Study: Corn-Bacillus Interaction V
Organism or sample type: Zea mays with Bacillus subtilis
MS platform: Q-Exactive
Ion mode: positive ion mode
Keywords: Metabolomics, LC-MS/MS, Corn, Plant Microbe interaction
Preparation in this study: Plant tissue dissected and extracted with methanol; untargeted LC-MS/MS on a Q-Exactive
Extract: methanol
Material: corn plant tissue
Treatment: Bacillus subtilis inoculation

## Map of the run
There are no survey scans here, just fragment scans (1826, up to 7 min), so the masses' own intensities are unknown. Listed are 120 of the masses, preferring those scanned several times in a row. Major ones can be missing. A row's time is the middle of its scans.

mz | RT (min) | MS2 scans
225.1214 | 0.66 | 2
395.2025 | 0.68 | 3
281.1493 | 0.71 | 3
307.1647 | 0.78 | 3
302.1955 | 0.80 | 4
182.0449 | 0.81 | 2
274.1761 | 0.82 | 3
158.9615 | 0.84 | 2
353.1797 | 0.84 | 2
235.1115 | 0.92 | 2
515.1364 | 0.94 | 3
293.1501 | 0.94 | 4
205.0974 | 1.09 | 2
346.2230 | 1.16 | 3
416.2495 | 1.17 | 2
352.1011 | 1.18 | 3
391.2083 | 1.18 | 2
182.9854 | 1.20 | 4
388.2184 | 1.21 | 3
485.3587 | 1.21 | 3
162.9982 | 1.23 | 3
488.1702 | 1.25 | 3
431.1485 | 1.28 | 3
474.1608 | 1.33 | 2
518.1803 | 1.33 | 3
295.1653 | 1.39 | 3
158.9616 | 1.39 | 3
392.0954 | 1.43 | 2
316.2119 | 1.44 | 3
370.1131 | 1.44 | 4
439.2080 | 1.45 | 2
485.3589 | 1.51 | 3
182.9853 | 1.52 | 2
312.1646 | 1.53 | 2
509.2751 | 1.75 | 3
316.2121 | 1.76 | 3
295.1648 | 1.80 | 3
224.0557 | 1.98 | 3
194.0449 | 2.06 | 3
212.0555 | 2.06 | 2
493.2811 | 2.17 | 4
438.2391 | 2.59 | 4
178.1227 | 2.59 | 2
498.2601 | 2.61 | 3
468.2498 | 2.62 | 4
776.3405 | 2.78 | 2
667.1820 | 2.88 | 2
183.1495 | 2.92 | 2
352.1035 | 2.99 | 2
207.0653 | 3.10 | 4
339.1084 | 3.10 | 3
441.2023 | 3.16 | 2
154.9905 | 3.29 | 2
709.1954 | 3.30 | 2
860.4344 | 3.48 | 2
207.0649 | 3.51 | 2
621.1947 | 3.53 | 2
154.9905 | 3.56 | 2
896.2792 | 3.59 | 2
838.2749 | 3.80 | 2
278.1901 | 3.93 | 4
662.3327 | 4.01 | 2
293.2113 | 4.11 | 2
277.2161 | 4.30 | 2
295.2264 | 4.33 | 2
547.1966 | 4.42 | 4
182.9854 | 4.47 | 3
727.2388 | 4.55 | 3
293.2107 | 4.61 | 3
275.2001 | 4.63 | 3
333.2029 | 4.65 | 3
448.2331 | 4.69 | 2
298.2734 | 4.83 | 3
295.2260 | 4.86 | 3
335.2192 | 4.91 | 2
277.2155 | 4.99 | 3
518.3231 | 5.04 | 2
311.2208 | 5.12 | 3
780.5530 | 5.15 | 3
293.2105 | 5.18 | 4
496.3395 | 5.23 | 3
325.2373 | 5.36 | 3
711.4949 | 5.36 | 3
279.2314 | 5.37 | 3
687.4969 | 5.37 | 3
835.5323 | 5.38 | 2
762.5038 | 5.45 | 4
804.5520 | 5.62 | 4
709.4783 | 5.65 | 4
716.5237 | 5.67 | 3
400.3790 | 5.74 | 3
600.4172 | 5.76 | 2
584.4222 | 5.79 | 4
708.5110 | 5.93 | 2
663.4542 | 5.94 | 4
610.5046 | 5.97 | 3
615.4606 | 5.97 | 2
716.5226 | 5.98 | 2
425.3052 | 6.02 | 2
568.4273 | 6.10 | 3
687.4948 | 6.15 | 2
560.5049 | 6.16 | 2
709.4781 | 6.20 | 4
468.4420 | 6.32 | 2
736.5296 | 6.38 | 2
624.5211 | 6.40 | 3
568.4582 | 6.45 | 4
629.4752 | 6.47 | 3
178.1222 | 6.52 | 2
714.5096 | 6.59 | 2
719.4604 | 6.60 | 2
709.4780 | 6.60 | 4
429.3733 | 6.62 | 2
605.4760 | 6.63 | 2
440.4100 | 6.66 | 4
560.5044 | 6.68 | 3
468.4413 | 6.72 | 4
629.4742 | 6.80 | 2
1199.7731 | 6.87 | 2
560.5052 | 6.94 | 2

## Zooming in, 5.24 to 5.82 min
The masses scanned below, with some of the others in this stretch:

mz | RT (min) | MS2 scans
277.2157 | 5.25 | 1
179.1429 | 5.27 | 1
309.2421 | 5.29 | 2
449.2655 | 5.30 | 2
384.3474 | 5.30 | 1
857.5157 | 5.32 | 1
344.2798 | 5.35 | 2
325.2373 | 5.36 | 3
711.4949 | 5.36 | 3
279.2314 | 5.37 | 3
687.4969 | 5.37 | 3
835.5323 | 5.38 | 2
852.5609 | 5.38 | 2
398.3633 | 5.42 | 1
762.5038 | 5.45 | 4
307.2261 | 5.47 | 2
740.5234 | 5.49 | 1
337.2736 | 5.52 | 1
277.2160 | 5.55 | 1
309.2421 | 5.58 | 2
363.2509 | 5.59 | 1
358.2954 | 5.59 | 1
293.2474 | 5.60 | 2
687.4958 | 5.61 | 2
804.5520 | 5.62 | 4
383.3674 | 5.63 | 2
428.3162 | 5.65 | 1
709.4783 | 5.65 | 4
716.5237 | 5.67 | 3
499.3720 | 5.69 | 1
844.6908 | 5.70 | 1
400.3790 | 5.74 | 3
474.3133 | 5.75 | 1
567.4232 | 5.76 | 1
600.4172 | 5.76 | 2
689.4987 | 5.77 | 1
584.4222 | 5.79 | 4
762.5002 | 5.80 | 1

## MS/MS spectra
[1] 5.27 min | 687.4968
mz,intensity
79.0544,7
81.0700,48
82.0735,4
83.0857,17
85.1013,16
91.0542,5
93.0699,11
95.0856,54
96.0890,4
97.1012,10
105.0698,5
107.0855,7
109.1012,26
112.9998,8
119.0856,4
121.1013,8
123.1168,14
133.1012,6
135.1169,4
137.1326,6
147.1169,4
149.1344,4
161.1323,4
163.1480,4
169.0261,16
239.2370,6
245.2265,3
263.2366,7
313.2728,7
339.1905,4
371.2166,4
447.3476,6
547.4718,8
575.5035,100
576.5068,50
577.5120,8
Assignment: Likely formula C38H71O8P ([M+H]+, ion C38H72O8P+). Estimated probability 0.97. Likely class: Glycerophospholipids.
Peak formulas, by exact mass: m/z 79.0544 C6H7+; m/z 81.0700 C6H9+; m/z 83.0857 C6H11+; m/z 85.1013 C6H13+; m/z 91.0542 C7H7+; m/z 93.0699 C7H9+; m/z 95.0856 C7H11+; m/z 97.1012 C7H13+; m/z 105.0698 C8H9+; m/z 107.0855 C8H11+; m/z 109.1012 C8H13+; m/z 112.9998 CH6O4P+; m/z 119.0856 C9H11+; m/z 121.1013 C9H13+; m/z 123.1168 C9H15+; m/z 133.1012 C10H13+; m/z 135.1169 C10H15+; m/z 137.1326 C10H17+; m/z 147.1169 C11H15+; m/z 169.0261 C4H10O5P+; m/z 239.2370 C16H31O+; m/z 263.2366 C18H31O+; m/z 313.2728 C19H37O3+; m/z 447.3476 C28H47O4+; m/z 547.4718 C35H63O4+; m/z 575.5035 C37H67O4+

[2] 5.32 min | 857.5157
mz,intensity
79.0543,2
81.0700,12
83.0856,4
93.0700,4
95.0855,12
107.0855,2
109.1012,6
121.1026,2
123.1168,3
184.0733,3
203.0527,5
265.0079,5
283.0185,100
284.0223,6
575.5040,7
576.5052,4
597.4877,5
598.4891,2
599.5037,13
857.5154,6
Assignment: [M+Na]+ of PI 34:2, C43H79O13P. Estimated probability 0.95.
Peak formulas, by exact mass: m/z 81.0700 C6H9+; m/z 95.0855 C7H11+; m/z 109.1012 C8H13+; m/z 203.0527 C6H12NaO6+; m/z 265.0079 C6H11NaO8P+; m/z 283.0185 C6H13NaO9P+; m/z 857.5154 precursor

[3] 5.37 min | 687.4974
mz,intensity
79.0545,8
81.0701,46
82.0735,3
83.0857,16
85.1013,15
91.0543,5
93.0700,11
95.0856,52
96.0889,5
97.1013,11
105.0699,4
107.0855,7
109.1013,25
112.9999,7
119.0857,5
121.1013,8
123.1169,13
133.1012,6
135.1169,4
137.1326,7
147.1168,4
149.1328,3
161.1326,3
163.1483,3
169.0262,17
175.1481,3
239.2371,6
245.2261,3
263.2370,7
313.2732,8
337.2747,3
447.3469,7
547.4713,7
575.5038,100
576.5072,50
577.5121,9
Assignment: Likely formula C38H71O8P ([M+H]+, ion C38H72O8P+). Estimated probability 0.97. Likely class: Glycerophospholipids.
Peak formulas, by exact mass: m/z 79.0545 C6H7+; m/z 81.0701 C6H9+; m/z 83.0857 C6H11+; m/z 85.1013 C6H13+; m/z 91.0543 C7H7+; m/z 93.0700 C7H9+; m/z 95.0856 C7H11+; m/z 97.1013 C7H13+; m/z 105.0699 C8H9+; m/z 107.0855 C8H11+; m/z 109.1013 C8H13+; m/z 112.9999 CH6O4P+; m/z 119.0857 C9H11+; m/z 121.1013 C9H13+; m/z 123.1169 C9H15+; m/z 133.1012 C10H13+; m/z 135.1169 C10H15+; m/z 137.1326 C10H17+; m/z 147.1168 C11H15+; m/z 169.0262 C4H10O5P+; m/z 239.2371 C16H31O+; m/z 263.2370 C18H31O+; m/z 313.2732 C19H37O3+; m/z 447.3469 C28H47O4+; m/z 547.4713 C35H63O4+; m/z 575.5038 C37H67O4+

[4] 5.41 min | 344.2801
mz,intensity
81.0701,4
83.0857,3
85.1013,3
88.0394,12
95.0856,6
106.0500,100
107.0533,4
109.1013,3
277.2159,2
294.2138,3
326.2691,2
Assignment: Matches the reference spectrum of Ser-C16:0. Formula C19H37NO4, ion [M+H]+, structure CCCCCCCCCCCCCCCC(=O)NC(CO)C(=O)O. Branching and double-bond position are not determined by this spectrum.
Peak formulas, by exact mass: m/z 81.0701 C6H9+; m/z 83.0857 C6H11+; m/z 85.1013 C6H13+; m/z 88.0394 C3H6NO2+; m/z 95.0856 C7H11+; m/z 106.0500 C3H8NO3+; m/z 109.1013 C8H13+; m/z 326.2691 C19H36NO3+ (loss of H2O)

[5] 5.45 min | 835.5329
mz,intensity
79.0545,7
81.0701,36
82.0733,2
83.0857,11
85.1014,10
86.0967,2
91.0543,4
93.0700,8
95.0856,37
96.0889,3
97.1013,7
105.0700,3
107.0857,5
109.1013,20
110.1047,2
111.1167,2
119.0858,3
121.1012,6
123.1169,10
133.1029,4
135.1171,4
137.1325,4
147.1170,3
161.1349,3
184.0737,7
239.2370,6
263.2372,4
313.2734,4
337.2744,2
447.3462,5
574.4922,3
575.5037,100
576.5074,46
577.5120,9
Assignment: Elutes with scan 2, and the two masses fit one molecule, C43H79O13P, as [M+Na]+ there and [M+H]+ here. So this ion is probably C43H80O13P+.
Peak formulas, by exact mass: m/z 79.0545 C6H7+; m/z 81.0701 C6H9+; m/z 83.0857 C6H11+; m/z 85.1014 C6H13+; m/z 93.0700 C7H9+; m/z 95.0856 C7H11+; m/z 97.1013 C7H13+; m/z 107.0857 C8H11+; m/z 109.1013 C8H13+; m/z 121.1012 C9H13+; m/z 123.1169 C9H15+; m/z 137.1325 C10H17+; m/z 239.2370 C16H31O+; m/z 263.2372 C18H31O+; m/z 313.2734 C19H37O3+; m/z 447.3462 C28H47O4+; m/z 575.5037 C37H67O4+

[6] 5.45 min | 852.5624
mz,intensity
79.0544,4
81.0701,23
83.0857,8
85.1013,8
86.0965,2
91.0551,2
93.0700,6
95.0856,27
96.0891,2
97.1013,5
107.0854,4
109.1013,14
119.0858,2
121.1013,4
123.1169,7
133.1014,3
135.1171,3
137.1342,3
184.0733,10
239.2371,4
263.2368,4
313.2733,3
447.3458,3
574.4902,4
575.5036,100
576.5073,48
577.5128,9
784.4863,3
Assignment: Comes out with scan 2, and the two masses fit one molecule, C43H79O13P, as [M+Na]+ there and [M+NH4]+ here. [M+NH4]+ of PI 34:2, C43H79O13P (rule-based lipid annotation). Only the total of carbons and double bonds is known.
Peak formulas, by exact mass: m/z 79.0544 C6H7+; m/z 81.0701 C6H9+; m/z 83.0857 C6H11+; m/z 85.1013 C6H13+; m/z 93.0700 C7H9+; m/z 95.0856 C7H11+; m/z 97.1013 C7H13+; m/z 109.1013 C8H13+; m/z 121.1013 C9H13+; m/z 123.1169 C9H15+; m/z 575.5036 C37H67O4+

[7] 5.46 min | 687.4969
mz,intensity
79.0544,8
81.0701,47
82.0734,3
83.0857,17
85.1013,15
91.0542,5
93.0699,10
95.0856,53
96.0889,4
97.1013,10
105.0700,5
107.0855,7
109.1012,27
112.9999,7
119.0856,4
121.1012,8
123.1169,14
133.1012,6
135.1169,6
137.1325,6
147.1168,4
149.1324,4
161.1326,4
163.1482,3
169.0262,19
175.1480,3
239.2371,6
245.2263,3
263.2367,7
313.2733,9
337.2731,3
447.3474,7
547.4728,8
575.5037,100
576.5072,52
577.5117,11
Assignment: Likely formula C38H71O8P ([M+H]+, ion C38H72O8P+). Estimated probability 0.97. Likely class: Glycerophospholipids.
Peak formulas, by exact mass: m/z 79.0544 C6H7+; m/z 81.0701 C6H9+; m/z 83.0857 C6H11+; m/z 85.1013 C6H13+; m/z 91.0542 C7H7+; m/z 93.0699 C7H9+; m/z 95.0856 C7H11+; m/z 97.1013 C7H13+; m/z 105.0700 C8H9+; m/z 107.0855 C8H11+; m/z 109.1012 C8H13+; m/z 112.9999 CH6O4P+; m/z 119.0856 C9H11+; m/z 121.1012 C9H13+; m/z 123.1169 C9H15+; m/z 133.1012 C10H13+; m/z 135.1169 C10H15+; m/z 137.1325 C10H17+; m/z 169.0262 C4H10O5P+; m/z 239.2371 C16H31O+; m/z 263.2367 C18H31O+; m/z 313.2733 C19H37O3+; m/z 447.3474 C28H47O4+; m/z 547.4728 C35H63O4+; m/z 575.5037 C37H67O4+

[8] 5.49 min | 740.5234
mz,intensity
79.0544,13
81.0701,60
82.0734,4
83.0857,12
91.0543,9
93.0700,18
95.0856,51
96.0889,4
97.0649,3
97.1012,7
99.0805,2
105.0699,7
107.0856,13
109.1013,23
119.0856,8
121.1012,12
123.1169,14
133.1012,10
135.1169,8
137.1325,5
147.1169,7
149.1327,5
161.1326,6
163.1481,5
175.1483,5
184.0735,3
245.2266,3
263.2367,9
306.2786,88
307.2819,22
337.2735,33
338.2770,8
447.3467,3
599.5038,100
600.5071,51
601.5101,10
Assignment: phosphatidylethanolamine; PE 36:4; C41H74NO8P; [M+H]+. Sum composition; the individual chains are not resolved.
Peak formulas, by exact mass: m/z 79.0544 C6H7+; m/z 81.0701 C6H9+; m/z 83.0857 C6H11+; m/z 91.0543 C7H7+; m/z 93.0700 C7H9+; m/z 95.0856 C7H11+; m/z 97.1012 C7H13+; m/z 105.0699 C8H9+; m/z 107.0856 C8H11+; m/z 109.1013 C8H13+; m/z 119.0856 C9H11+; m/z 121.1012 C9H13+; m/z 123.1169 C9H15+; m/z 133.1012 C10H13+; m/z 135.1169 C10H15+; m/z 137.1325 C10H17+; m/z 147.1169 C11H15+; m/z 149.1327 C11H17+; m/z 161.1326 C12H17+; m/z 163.1481 C12H19+; m/z 175.1483 C13H19+; m/z 263.2367 C18H31O+; m/z 306.2786 C20H36NO+; m/z 337.2735 C21H37O3+; m/z 599.5038 C39H67O4+

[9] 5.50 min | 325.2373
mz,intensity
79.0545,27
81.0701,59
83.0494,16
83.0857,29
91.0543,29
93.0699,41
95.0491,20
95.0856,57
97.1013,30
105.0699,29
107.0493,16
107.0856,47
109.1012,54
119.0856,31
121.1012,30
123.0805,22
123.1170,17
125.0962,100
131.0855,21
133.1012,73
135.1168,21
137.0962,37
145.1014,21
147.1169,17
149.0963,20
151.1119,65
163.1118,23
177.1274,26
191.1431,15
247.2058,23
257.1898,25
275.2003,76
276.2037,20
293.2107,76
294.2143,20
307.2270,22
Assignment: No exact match. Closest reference: FA 18:2;O3 ([M+H-H2O]+ 311.2217), shifted by +14.0157 (+CH2). Ion formula C19H33O4+. Treat the relationship as a lead only.
Peak formulas, by exact mass: m/z 79.0545 C6H7+; m/z 81.0701 C6H9+; m/z 83.0494 C5H7O+; m/z 83.0857 C6H11+; m/z 91.0543 C7H7+; m/z 93.0699 C7H9+; m/z 95.0491 C6H7O+; m/z 95.0856 C7H11+; m/z 97.1013 C7H13+; m/z 105.0699 C8H9+; m/z 107.0856 C8H11+; m/z 109.1012 C8H13+; m/z 119.0856 C9H11+; m/z 121.1012 C9H13+; m/z 123.0805 C8H11O+; m/z 123.1170 C9H15+; m/z 125.0962 C8H13O+; m/z 131.0855 C10H11+; m/z 133.1012 C10H13+; m/z 135.1168 C10H15+; m/z 137.0962 C9H13O+; m/z 145.1014 C11H13+; m/z 147.1169 C11H15+; m/z 149.0963 C10H13O+; m/z 151.1119 C10H15O+; m/z 163.1118 C11H15O+; m/z 177.1274 C12H17O+; m/z 191.1431 C13H19O+; m/z 257.1898 C18H25O+; m/z 275.2003 C18H27O2+; m/z 293.2107 C18H29O3+ (loss of CH4O); m/z 307.2270 C19H31O3+ (loss of H2O)

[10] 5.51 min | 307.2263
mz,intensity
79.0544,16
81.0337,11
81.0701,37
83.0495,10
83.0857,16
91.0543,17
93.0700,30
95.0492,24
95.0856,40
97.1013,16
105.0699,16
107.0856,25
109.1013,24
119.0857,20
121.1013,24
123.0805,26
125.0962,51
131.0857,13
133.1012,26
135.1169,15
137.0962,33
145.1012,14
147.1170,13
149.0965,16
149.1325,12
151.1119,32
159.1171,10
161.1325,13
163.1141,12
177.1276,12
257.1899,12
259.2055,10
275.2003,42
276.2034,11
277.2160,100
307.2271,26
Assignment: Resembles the [M+H-H2O]+ spectrum of FA 18:3;O2 (m/z 293.2111); the precursor differs by +CH2. Ion formula C19H31O3+. The scaffold is a hypothesis.
Peak formulas, by exact mass: m/z 79.0544 C6H7+; m/z 81.0337 C5H5O+; m/z 81.0701 C6H9+; m/z 83.0495 C5H7O+; m/z 83.0857 C6H11+; m/z 91.0543 C7H7+; m/z 93.0700 C7H9+; m/z 95.0492 C6H7O+; m/z 95.0856 C7H11+; m/z 97.1013 C7H13+; m/z 105.0699 C8H9+; m/z 107.0856 C8H11+; m/z 109.1013 C8H13+; m/z 119.0857 C9H11+; m/z 121.1013 C9H13+; m/z 123.0805 C8H11O+; m/z 125.0962 C8H13O+; m/z 131.0857 C10H11+; m/z 133.1012 C10H13+; m/z 135.1169 C10H15+; m/z 137.0962 C9H13O+; m/z 145.1012 C11H13+; m/z 147.1170 C11H15+; m/z 149.0965 C10H13O+; m/z 149.1325 C11H17+; m/z 151.1119 C10H15O+; m/z 159.1171 C12H15+; m/z 161.1325 C12H17+; m/z 177.1276 C12H17O+; m/z 275.2003 C18H27O2+ (loss of CH4O); m/z 307.2271 precursor

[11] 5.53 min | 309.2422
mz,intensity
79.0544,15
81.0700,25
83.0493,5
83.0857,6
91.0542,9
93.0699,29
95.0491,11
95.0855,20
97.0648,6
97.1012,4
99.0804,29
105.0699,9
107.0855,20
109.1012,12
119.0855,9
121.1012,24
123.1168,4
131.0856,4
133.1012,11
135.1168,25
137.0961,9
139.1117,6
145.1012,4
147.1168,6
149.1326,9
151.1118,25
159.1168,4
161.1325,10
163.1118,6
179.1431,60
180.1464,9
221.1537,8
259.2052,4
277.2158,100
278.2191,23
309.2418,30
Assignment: Composition C19H33O3+; not identified further. Estimated probability 1.00. Likely class: Fatty Acyls.
Peak formulas, by exact mass: m/z 79.0544 C6H7+; m/z 81.0700 C6H9+; m/z 83.0493 C5H7O+; m/z 83.0857 C6H11+; m/z 91.0542 C7H7+; m/z 93.0699 C7H9+; m/z 95.0491 C6H7O+; m/z 95.0855 C7H11+; m/z 97.0648 C6H9O+; m/z 97.1012 C7H13+; m/z 99.0804 C6H11O+; m/z 105.0699 C8H9+; m/z 107.0855 C8H11+; m/z 109.1012 C8H13+; m/z 119.0855 C9H11+; m/z 121.1012 C9H13+; m/z 131.0856 C10H11+; m/z 133.1012 C10H13+; m/z 135.1168 C10H15+; m/z 137.0961 C9H13O+; m/z 139.1117 C9H15O+; m/z 145.1012 C11H13+; m/z 147.1168 C11H15+; m/z 149.1326 C11H17+; m/z 151.1118 C10H15O+; m/z 159.1168 C12H15+; m/z 161.1325 C12H17+; m/z 163.1118 C11H15O+; m/z 179.1431 C12H19O+; m/z 221.1537 C14H21O2+ (loss of C5H12O); m/z 259.2052 C18H27O+; m/z 277.2158 C18H29O2+ (loss of CH4O); m/z 309.2418 precursor

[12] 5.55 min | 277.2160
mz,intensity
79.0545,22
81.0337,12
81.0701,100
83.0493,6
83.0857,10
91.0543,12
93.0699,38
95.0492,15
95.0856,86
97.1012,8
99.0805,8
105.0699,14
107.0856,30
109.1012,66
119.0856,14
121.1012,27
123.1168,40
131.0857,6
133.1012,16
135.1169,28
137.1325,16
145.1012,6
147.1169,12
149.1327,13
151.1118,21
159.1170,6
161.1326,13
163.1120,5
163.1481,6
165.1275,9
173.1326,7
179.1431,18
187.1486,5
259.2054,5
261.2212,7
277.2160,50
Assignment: Composition C18H29O2+; not identified further. Estimated probability 1.00.
Peak formulas, by exact mass: m/z 79.0545 C6H7+; m/z 81.0337 C5H5O+; m/z 81.0701 C6H9+; m/z 83.0493 C5H7O+; m/z 83.0857 C6H11+; m/z 91.0543 C7H7+; m/z 93.0699 C7H9+; m/z 95.0492 C6H7O+; m/z 95.0856 C7H11+; m/z 97.1012 C7H13+; m/z 99.0805 C6H11O+; m/z 105.0699 C8H9+; m/z 107.0856 C8H11+; m/z 109.1012 C8H13+; m/z 119.0856 C9H11+; m/z 121.1012 C9H13+; m/z 123.1168 C9H15+; m/z 131.0857 C10H11+; m/z 133.1012 C10H13+; m/z 135.1169 C10H15+; m/z 137.1325 C10H17+; m/z 145.1012 C11H13+; m/z 147.1169 C11H15+; m/z 149.1327 C11H17+; m/z 151.1118 C10H15O+; m/z 159.1170 C12H15+; m/z 161.1326 C12H17+; m/z 163.1120 C11H15O+; m/z 163.1481 C12H19+; m/z 165.1275 C11H17O+; m/z 173.1326 C13H17+; m/z 179.1431 C12H19O+ (loss of C6H10O); m/z 187.1486 C14H19+ (loss of C4H10O2); m/z 259.2054 C18H27O+ (loss of H2O); m/z 277.2160 precursor

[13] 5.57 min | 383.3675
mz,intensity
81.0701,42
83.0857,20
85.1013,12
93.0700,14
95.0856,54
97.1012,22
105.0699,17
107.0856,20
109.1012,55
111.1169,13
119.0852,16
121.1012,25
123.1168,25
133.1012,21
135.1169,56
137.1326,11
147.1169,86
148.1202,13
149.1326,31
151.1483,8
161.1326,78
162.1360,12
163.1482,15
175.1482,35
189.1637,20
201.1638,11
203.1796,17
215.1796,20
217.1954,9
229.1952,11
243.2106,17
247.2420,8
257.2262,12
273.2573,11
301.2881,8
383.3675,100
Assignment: Composition C28H47+; not identified further. Estimated probability 1.00. Likely class: Steroids and steroid derivatives.
Peak formulas, by exact mass: m/z 81.0701 C6H9+; m/z 83.0857 C6H11+; m/z 85.1013 C6H13+; m/z 93.0700 C7H9+; m/z 95.0856 C7H11+; m/z 97.1012 C7H13+; m/z 105.0699 C8H9+; m/z 107.0856 C8H11+; m/z 109.1012 C8H13+; m/z 111.1169 C8H15+; m/z 119.0852 C9H11+; m/z 121.1012 C9H13+; m/z 123.1168 C9H15+; m/z 133.1012 C10H13+; m/z 135.1169 C10H15+; m/z 137.1326 C10H17+; m/z 147.1169 C11H15+; m/z 149.1326 C11H17+; m/z 151.1483 C11H19+; m/z 161.1326 C12H17+; m/z 163.1482 C12H19+; m/z 175.1482 C13H19+; m/z 189.1637 C14H21+; m/z 201.1638 C15H21+; m/z 203.1796 C15H23+; m/z 215.1796 C16H23+; m/z 217.1954 C16H25+; m/z 229.1952 C17H25+; m/z 243.2106 C18H27+; m/z 247.2420 C18H31+; m/z 257.2262 C19H29+; m/z 273.2573 C20H33+; m/z 301.2881 C22H37+ (loss of C6H10); m/z 383.3675 precursor
Ranked candidates: Campesterol, CC(C)C(C)CCC(C)C1CCC2C3CC=C4CC(O)CCC4(C)C3CCC12C as [M+H-H2O]+ (0.26); 6alpha-hydroxycampestanol, CC(C)C(C)CCC(C)C1CCC2C3CC(O)C4CC(O)CCC4(C)C3CCC12C as [M+H-2H2O]+ (0.04); not listed (0.70)

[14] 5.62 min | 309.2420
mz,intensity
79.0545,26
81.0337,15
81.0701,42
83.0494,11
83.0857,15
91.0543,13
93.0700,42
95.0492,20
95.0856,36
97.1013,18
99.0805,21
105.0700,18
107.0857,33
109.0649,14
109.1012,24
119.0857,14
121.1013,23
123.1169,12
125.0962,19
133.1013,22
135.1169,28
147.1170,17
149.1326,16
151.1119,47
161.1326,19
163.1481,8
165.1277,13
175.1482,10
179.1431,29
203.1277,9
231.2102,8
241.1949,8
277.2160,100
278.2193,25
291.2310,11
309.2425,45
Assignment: Composition C19H33O3+; not identified further. Estimated probability 1.00. Likely class: Fatty Acyls.
Peak formulas, by exact mass: m/z 79.0545 C6H7+; m/z 81.0337 C5H5O+; m/z 81.0701 C6H9+; m/z 83.0494 C5H7O+; m/z 83.0857 C6H11+; m/z 91.0543 C7H7+; m/z 93.0700 C7H9+; m/z 95.0492 C6H7O+; m/z 95.0856 C7H11+; m/z 97.1013 C7H13+; m/z 99.0805 C6H11O+; m/z 105.0700 C8H9+; m/z 107.0857 C8H11+; m/z 109.0649 C7H9O+; m/z 109.1012 C8H13+; m/z 119.0857 C9H11+; m/z 121.1013 C9H13+; m/z 123.1169 C9H15+; m/z 125.0962 C8H13O+; m/z 133.1013 C10H13+; m/z 135.1169 C10H15+; m/z 147.1170 C11H15+; m/z 149.1326 C11H17+; m/z 151.1119 C10H15O+; m/z 161.1326 C12H17+; m/z 163.1481 C12H19+; m/z 165.1277 C11H17O+; m/z 175.1482 C13H19+; m/z 179.1431 C12H19O+; m/z 231.2102 C17H27+ (loss of C2H6O3); m/z 241.1949 C18H25+; m/z 277.2160 C18H29O2+ (loss of CH4O); m/z 291.2310 C19H31O2+ (loss of H2O); m/z 309.2425 precursor

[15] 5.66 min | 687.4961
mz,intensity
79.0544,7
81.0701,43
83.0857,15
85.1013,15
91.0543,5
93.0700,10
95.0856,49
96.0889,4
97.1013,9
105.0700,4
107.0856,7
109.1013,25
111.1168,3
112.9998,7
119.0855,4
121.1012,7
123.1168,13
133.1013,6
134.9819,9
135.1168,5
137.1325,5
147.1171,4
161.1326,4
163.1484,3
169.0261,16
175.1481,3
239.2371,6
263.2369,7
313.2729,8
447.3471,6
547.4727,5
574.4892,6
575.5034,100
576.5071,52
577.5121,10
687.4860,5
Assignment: Likely formula C38H71O8P ([M+H]+, ion C38H72O8P+). Estimated probability 0.97. Likely class: Glycerophospholipids.
Peak formulas, by exact mass: m/z 79.0544 C6H7+; m/z 81.0701 C6H9+; m/z 83.0857 C6H11+; m/z 85.1013 C6H13+; m/z 91.0543 C7H7+; m/z 93.0700 C7H9+; m/z 95.0856 C7H11+; m/z 97.1013 C7H13+; m/z 105.0700 C8H9+; m/z 107.0856 C8H11+; m/z 109.1013 C8H13+; m/z 112.9998 CH6O4P+; m/z 119.0855 C9H11+; m/z 121.1012 C9H13+; m/z 123.1168 C9H15+; m/z 133.1013 C10H13+; m/z 135.1168 C10H15+; m/z 137.1325 C10H17+; m/z 169.0261 C4H10O5P+; m/z 239.2371 C16H31O+; m/z 263.2369 C18H31O+; m/z 313.2729 C19H37O3+; m/z 447.3471 C28H47O4+; m/z 547.4727 C35H63O4+; m/z 575.5034 C37H67O4+

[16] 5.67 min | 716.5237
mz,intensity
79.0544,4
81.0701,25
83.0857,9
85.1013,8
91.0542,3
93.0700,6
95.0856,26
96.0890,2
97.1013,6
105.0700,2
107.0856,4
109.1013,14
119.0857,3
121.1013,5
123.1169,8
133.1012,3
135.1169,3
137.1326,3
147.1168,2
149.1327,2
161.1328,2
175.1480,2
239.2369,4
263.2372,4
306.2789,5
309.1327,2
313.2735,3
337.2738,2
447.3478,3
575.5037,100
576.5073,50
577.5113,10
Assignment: Level 3: PE 34:2 | C39H74NO8P | [M+H]+. Only the total of carbons and double bonds is known.
Peak formulas, by exact mass: m/z 81.0701 C6H9+; m/z 83.0857 C6H11+; m/z 85.1013 C6H13+; m/z 93.0700 C7H9+; m/z 95.0856 C7H11+; m/z 97.1013 C7H13+; m/z 107.0856 C8H11+; m/z 109.1013 C8H13+; m/z 121.1013 C9H13+; m/z 123.1169 C9H15+; m/z 239.2369 C16H31O+; m/z 306.2789 C20H36NO+; m/z 575.5037 C37H67O4+

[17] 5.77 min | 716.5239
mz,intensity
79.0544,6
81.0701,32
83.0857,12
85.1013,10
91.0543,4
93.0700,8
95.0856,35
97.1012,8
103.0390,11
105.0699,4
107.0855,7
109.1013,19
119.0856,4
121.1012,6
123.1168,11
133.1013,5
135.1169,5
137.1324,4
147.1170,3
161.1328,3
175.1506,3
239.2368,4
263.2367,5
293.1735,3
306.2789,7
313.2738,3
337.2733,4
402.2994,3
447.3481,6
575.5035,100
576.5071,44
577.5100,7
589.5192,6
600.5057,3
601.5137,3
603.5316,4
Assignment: phosphatidylethanolamine; PE 34:2; C39H74NO8P; [M+H]+. Only the total of carbons and double bonds is known.
Peak formulas, by exact mass: m/z 79.0544 C6H7+; m/z 81.0701 C6H9+; m/z 83.0857 C6H11+; m/z 85.1013 C6H13+; m/z 91.0543 C7H7+; m/z 93.0700 C7H9+; m/z 95.0856 C7H11+; m/z 97.1012 C7H13+; m/z 103.0390 C4H7O3+; m/z 107.0855 C8H11+; m/z 109.1013 C8H13+; m/z 121.1012 C9H13+; m/z 123.1168 C9H15+; m/z 133.1013 C10H13+; m/z 135.1169 C10H15+; m/z 137.1324 C10H17+; m/z 263.2367 C18H31O+; m/z 306.2789 C20H36NO+; m/z 447.3481 C28H47O4+; m/z 575.5035 C37H67O4+; m/z 589.5192 C38H69O4+

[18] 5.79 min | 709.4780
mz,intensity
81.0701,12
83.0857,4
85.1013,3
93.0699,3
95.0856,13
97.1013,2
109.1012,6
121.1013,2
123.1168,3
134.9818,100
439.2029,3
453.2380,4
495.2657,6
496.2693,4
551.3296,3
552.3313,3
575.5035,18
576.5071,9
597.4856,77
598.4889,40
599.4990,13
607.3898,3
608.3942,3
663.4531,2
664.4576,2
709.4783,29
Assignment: Elutes with scan 15, and together they fit one molecule, C38H71O8P, as [M+H]+ there and [M+Na]+ here. So this ion is probably C38H71NaO8P+.
Peak formulas, by exact mass: m/z 81.0701 C6H9+; m/z 95.0856 C7H11+; m/z 109.1012 C8H13+; m/z 134.9818 CH5NaO4P+; m/z 453.2380 C22H39NaO6P+; m/z 599.4990 C37H68NaO4+; m/z 709.4783 precursor

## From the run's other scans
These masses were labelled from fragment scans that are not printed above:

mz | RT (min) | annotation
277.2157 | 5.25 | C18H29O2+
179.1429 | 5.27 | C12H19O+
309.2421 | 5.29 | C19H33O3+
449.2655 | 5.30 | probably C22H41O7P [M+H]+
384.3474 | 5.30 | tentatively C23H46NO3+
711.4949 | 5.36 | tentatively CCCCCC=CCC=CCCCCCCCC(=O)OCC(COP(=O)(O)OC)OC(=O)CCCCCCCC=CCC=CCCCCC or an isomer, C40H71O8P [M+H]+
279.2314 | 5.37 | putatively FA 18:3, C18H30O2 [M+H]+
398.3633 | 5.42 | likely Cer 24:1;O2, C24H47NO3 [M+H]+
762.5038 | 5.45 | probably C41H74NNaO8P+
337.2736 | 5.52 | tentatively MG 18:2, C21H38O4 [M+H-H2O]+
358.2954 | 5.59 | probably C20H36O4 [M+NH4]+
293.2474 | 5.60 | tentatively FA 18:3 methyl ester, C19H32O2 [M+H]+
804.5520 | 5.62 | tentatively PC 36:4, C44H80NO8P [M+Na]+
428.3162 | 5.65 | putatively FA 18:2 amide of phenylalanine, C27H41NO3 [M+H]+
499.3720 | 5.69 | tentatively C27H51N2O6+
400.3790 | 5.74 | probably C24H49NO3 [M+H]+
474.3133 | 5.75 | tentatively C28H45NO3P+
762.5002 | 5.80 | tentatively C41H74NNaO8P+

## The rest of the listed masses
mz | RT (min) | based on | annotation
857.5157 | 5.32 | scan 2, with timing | probably [M+Na]+ of the molecule that gives 852.5609 (PI 34:2)
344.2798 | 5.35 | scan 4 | putatively Ser-C16:0 or an isomer, C19H37NO4 [M+H]+
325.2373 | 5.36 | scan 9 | C19H33O4+
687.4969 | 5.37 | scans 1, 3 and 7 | probably C38H71O8P [M+H]+
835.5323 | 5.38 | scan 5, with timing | probably [M+H]+ of the molecule that gives 852.5609 (PI 34:2)
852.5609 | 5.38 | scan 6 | PI 34:2, C43H79O13P [M+NH4]+
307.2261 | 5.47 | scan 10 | C19H31O3+
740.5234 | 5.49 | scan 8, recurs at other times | PE 36:4, C41H74NO8P [M+H]+ (perhaps background, or a peak's tail)
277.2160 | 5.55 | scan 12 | C18H29O2+
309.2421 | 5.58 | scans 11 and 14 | C19H33O3+
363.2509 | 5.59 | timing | probably [M+Na]+ of the molecule that gives 358.2954 (C20H36O4)
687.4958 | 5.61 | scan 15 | probably C38H71O8P [M+H]+
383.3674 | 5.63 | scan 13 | C28H47+
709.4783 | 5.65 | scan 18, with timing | probably [M+Na]+ of the molecule that gives 687.4958 (C38H71O8P)
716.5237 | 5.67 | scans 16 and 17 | PE 34:2, C39H74NO8P [M+H]+
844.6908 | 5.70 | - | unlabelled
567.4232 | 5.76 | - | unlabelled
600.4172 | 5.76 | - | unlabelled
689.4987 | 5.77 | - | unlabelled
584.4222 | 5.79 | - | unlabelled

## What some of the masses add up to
- At 5.38 min, 3 masses probably come from one molecule, PI 34:2 (C43H79O13P): 852.5609 [M+NH4]+, 835.5323 [M+H]+ and 857.5157 [M+Na]+.
- At 5.59 min, 2 masses probably come from one molecule, C20H36O4: 358.2954 [M+NH4]+ and 363.2509 [M+Na]+.
- At 5.61 min, 2 masses probably come from one molecule, C38H71O8P: 687.4958 [M+H]+ and 709.4783 [M+Na]+.